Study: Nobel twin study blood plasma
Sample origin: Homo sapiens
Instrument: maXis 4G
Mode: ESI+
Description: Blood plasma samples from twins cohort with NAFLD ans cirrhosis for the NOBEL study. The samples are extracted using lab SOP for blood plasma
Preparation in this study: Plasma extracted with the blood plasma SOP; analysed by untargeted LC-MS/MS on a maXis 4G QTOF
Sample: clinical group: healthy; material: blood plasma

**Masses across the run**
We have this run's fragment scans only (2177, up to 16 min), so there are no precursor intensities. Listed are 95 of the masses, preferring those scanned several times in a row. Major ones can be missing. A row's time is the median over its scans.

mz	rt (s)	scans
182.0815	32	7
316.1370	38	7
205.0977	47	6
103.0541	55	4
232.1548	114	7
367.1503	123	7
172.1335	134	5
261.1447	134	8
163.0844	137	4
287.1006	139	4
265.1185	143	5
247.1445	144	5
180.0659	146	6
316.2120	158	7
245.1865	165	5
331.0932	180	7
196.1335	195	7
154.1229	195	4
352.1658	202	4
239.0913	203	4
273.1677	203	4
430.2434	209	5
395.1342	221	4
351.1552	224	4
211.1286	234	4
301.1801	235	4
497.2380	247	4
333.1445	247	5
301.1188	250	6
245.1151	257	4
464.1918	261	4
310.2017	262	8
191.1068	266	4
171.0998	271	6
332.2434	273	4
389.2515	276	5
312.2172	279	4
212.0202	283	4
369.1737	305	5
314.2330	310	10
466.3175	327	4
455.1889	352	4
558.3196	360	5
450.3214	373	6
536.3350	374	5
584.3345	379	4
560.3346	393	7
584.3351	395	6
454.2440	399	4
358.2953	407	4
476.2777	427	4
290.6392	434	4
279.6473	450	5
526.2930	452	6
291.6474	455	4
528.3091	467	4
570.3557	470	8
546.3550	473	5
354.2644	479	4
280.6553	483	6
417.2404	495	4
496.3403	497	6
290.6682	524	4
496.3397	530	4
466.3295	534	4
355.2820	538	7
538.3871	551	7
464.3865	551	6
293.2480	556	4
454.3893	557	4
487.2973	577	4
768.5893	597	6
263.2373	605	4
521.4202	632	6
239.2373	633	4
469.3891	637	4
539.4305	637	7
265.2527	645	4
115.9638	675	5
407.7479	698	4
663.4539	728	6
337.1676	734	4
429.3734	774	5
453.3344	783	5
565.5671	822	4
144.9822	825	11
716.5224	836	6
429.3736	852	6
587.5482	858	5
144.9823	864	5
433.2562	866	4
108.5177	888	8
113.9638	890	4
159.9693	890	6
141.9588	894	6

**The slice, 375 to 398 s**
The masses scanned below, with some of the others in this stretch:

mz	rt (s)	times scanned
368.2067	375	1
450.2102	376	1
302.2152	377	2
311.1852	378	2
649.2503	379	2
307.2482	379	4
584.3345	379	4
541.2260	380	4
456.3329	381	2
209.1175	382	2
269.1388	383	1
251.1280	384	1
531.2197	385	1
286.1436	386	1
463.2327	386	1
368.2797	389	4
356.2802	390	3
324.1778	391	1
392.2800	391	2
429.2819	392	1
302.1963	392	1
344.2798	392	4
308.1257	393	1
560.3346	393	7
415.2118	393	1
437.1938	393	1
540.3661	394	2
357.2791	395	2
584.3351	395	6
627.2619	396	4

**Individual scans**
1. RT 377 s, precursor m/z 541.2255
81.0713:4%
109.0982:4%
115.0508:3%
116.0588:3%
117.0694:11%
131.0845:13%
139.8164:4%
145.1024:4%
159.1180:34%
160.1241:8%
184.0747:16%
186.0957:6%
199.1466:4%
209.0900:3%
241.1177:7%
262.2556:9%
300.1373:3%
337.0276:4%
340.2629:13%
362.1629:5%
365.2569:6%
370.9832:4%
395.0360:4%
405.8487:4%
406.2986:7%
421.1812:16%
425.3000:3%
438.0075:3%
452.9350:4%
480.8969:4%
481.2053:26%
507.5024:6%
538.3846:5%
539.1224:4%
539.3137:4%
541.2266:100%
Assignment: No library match. No formula scored well. Neutral losses: C2H4O2 to 481.2053. Small ions: 117.0694 C9H9+, 115.0508 C4H7N2O2+.

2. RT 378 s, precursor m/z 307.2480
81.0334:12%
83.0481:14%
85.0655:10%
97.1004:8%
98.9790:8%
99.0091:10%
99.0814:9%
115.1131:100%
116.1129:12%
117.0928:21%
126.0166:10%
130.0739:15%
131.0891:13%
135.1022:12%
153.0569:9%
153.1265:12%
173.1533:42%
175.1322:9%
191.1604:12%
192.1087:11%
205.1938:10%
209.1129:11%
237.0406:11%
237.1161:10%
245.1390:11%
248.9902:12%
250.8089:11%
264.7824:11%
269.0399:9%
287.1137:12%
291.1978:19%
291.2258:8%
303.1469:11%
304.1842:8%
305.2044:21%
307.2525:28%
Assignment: Best ion formula, uncertain: C16H35O5+. This scan alone may not settle the call. Much of the strong signal is not assigned to this ion.

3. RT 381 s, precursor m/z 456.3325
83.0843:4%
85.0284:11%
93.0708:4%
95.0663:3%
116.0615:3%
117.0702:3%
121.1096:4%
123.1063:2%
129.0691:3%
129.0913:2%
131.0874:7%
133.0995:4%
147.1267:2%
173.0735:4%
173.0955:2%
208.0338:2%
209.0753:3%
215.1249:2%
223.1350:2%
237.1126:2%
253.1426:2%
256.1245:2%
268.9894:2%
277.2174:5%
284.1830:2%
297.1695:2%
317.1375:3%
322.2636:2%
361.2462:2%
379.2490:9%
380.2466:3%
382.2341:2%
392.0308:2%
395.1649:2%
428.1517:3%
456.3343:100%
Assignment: Best ion formula, uncertain: C25H46NO6+.

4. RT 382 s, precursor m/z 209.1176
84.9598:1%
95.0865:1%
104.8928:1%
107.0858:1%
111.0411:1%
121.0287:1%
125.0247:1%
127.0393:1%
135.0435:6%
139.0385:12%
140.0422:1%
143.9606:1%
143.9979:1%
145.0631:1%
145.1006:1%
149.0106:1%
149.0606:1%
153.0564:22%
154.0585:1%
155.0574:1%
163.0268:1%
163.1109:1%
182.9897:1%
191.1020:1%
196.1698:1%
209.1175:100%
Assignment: Composition C12H17O3+; not identified further. This scan alone may not settle the call.

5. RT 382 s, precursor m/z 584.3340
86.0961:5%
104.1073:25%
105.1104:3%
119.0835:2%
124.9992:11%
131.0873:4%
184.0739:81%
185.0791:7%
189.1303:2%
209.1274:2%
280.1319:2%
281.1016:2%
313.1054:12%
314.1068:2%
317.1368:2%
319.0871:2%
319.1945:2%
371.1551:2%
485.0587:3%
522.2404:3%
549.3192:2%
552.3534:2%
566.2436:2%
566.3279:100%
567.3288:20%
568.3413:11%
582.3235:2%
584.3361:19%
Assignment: Composition C30H51NO8P+; not identified further.

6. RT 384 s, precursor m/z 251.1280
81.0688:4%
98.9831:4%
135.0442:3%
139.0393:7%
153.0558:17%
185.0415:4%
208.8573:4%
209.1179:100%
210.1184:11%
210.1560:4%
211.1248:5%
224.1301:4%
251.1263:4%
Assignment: C14H19O4+; most likely C14H18O4 as [M+H]+. No structure assigned. This scan alone may not settle the call.
Peak formulas, by exact mass:
139.0393 C7H7O3+
209.1179 C12H17O3+ (loss of C2H2O)
251.1263 C14H19O4+ precursor

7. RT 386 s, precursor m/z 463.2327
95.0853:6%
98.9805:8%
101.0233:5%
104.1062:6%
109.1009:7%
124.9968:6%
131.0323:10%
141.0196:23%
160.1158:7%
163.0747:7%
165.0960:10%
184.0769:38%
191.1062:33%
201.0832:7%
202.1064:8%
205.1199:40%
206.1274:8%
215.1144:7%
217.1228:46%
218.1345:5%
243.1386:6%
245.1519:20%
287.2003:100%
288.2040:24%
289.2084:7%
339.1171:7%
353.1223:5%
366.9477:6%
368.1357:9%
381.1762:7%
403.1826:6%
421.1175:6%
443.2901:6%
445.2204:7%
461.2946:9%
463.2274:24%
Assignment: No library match. No formula scored well. Neutral losses: C6H8O6 to 287.2003. Small ions: 109.1009 C8H13+, 101.0233 C4H5O3+, 95.0853 C7H11+.

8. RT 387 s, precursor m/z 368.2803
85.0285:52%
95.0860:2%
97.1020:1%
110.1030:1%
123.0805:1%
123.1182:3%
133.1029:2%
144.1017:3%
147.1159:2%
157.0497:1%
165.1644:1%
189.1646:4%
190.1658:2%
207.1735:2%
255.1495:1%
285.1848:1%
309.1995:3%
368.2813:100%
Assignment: Composition C21H38NO4+; not identified further.
Peak formulas, by exact mass:
85.0285 C4H5O2+
144.1017 C7H14NO2+
189.1646 C14H21+
368.2813 C21H38NO4+ precursor

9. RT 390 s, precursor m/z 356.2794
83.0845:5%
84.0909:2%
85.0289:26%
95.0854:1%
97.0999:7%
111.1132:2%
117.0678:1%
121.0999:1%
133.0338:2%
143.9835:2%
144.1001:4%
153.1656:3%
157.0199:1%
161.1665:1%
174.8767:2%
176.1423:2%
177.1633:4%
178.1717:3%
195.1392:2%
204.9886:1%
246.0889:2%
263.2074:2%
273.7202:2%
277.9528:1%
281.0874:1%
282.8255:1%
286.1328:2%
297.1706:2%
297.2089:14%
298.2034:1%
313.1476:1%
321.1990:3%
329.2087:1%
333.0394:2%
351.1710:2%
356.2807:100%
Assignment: Best ion formula, uncertain: C20H38NO4+.
Peak formulas, by exact mass:
83.0845 C6H11+
85.0289 C4H5O2+
95.0854 C7H11+
177.1633 C13H21+
356.2807 C20H38NO4+ precursor

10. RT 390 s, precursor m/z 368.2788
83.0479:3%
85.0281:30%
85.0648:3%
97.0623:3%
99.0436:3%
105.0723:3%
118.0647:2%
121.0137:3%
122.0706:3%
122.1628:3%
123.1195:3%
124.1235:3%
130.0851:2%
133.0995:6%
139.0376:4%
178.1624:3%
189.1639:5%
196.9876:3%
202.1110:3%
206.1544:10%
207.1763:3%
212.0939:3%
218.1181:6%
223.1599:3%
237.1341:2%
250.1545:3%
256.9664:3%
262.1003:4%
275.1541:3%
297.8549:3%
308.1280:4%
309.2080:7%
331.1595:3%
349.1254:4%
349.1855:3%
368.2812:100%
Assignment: Composition C21H38NO4+; not identified further. This scan alone may not settle the call.

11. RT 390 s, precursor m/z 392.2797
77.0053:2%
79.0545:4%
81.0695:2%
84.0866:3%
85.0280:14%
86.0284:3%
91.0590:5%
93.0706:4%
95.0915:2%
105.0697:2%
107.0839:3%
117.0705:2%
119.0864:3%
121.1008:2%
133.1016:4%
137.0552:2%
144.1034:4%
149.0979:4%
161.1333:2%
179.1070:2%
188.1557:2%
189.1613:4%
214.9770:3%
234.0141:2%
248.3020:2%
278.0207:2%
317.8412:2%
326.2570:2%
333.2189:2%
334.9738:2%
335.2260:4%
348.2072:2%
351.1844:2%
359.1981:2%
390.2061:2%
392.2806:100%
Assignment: Best ion formula, uncertain: C23H38NO4+.

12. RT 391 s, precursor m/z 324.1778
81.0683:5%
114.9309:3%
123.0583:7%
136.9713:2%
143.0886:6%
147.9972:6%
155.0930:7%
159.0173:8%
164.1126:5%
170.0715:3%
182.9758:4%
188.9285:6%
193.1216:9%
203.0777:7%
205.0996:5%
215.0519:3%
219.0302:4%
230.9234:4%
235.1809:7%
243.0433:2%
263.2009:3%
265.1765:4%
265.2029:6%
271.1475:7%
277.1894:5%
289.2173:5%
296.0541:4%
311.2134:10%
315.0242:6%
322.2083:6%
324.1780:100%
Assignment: Composition C15H27NNaO5+; not identified further. Another ion of the same compound would help confirm this.

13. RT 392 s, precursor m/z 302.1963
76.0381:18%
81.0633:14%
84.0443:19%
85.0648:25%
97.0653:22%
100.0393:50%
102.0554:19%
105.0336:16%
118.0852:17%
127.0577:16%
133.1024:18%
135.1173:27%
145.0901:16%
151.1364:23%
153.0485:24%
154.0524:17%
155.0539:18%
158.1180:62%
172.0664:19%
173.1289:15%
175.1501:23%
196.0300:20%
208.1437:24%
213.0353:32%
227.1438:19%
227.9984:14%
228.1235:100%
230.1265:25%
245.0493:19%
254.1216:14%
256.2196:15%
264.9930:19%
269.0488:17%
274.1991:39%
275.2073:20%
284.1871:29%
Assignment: Composition C15H28NO5+; not identified further.

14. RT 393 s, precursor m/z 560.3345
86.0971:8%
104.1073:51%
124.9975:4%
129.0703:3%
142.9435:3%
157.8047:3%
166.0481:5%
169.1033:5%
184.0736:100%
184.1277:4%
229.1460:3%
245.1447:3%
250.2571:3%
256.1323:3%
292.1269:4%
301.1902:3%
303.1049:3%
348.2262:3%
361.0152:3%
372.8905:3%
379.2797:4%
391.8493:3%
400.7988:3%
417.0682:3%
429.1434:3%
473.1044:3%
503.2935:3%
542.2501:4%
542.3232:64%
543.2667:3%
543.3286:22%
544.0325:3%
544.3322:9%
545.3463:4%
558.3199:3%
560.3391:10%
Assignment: Probably LPC 20:4;O, C28H50NO8P, as [M+H]+.
Peak formulas, by exact mass:
86.0971 C5H12N+
104.1073 C5H14NO+
184.0736 C5H15NO4P+
542.3232 C28H49NO7P+ (loss of H2O)
560.3391 C28H51NO8P+ precursor

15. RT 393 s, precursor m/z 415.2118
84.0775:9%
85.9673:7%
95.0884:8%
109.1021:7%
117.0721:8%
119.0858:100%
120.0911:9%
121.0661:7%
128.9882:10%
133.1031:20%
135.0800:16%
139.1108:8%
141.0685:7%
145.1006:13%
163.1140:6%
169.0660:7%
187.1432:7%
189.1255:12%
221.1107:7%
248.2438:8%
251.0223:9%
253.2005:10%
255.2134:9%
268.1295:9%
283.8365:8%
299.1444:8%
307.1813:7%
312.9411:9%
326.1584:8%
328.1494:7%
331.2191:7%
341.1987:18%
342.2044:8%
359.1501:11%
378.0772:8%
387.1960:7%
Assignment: Composition C24H31O6+; not identified further.
Chance of each structure:
Schizandrin, COc1cc2c(c(OC)c1OC)-c1c(cc(OC)c(OC)c1OC)CC(C)(O)C(C)C2 as [M+H-H2O]+: 0.26
Dimethyldibenzylidene sorbitol, Cc1ccc(C2OC3COC(c4ccc(C)c(C)c4)OC3C(C(O)CO)O2)cc1C as [M+H]+: 0.10
CCc1ccc(C2OC3COC(c4ccc(CC)cc4)OC3C(C(O)CO)O2)cc1 as [M+H]+: 0.05
other: 0.59
Peak formulas, by exact mass:
109.1021 C8H13+
119.0858 C9H11+
135.0800 C9H11O+
139.1108 C9H15O+
145.1006 C11H13+
359.1501 C20H23O6+ (loss of C4H8)

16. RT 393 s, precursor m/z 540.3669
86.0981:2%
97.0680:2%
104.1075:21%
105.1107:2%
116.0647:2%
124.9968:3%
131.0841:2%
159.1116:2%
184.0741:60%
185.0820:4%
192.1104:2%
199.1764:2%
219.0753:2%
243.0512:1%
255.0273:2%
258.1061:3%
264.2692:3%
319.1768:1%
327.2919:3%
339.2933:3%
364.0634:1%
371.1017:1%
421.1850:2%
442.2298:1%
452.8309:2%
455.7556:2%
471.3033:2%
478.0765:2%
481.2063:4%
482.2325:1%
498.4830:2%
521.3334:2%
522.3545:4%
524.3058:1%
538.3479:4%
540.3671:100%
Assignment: C26H55NO8P+; most likely C26H54NO8P as [M+H]+. No structure assigned.
Peak formulas, by exact mass:
104.1075 C5H14NO+
184.0741 C5H15NO4P+
264.2692 C18H34N+
522.3545 C26H53NO7P+ (loss of H2O)
540.3671 C26H55NO8P+ precursor

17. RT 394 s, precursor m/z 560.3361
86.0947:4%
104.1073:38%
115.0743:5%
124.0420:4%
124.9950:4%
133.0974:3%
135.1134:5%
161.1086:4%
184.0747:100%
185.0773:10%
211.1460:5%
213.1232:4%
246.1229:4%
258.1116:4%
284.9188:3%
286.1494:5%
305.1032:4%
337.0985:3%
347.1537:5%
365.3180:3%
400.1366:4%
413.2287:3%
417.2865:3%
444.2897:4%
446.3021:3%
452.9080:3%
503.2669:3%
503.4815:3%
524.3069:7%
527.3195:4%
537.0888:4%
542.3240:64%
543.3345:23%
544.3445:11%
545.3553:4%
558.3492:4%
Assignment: Tentatively the lipid PC 20:3 (C28H50NO8P, [M+H]+). This scan alone may not settle the call.
Peak formulas, by exact mass:
104.1073 C5H14NO+
184.0747 C12H10NO+
211.1460 C9H24O3P+
542.3240 C28H49NO7P+ (loss of H2O)

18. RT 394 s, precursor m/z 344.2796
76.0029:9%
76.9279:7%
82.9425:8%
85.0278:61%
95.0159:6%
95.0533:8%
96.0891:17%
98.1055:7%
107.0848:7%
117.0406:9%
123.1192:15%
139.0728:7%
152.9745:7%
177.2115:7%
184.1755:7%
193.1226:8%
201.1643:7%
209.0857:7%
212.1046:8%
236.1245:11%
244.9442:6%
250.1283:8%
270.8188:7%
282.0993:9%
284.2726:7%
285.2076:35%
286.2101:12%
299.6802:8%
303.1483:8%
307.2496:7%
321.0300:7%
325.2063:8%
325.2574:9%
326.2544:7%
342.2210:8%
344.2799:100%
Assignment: Composition C19H38NO4+; not identified further.

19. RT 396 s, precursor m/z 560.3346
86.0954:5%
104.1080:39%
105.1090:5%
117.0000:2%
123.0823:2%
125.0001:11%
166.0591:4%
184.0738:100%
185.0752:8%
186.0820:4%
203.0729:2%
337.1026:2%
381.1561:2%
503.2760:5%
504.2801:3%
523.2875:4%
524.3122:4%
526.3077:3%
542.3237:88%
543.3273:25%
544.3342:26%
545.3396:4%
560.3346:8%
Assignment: Probably LPC 20:4;O, C28H50NO8P, as [M+H]+.
Peak formulas, by exact mass:
125.0001 C2H6O4P+
184.0738 C5H15NO4P+
503.2760 C25H44O8P+ (loss of C3H7N)
542.3237 C28H49NO7P+ (loss of H2O)
560.3346 C28H51NO8P+ precursor

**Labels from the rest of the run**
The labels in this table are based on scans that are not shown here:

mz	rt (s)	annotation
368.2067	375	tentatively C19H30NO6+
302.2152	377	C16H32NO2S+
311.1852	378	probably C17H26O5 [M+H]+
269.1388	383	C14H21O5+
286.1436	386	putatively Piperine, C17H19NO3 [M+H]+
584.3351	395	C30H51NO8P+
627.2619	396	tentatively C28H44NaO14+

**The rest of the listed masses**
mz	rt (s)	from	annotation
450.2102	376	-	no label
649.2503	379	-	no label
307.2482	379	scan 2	tentatively C16H35O5+ (the spectrum may be mixed)
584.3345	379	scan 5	probably C30H51NO8P+
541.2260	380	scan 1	no label
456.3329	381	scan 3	tentatively C25H46NO6+
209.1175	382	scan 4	probably C12H17O3+
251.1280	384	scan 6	probably C14H18O4 [M+H]+
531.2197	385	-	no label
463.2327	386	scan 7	no label
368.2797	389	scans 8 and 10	C21H38NO4+
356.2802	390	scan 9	tentatively C20H38NO4+
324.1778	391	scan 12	probably C15H27NNaO5+
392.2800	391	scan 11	tentatively C23H38NO4+
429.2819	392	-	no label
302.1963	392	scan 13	probably C15H28NO5+
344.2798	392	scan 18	probably C19H38NO4+
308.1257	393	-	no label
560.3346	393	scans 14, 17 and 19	likely LPC 20:4;O, C28H50NO8P [M+H]+
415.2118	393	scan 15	C24H31O6+
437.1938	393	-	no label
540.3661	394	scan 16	probably C26H54NO8P [M+H]+
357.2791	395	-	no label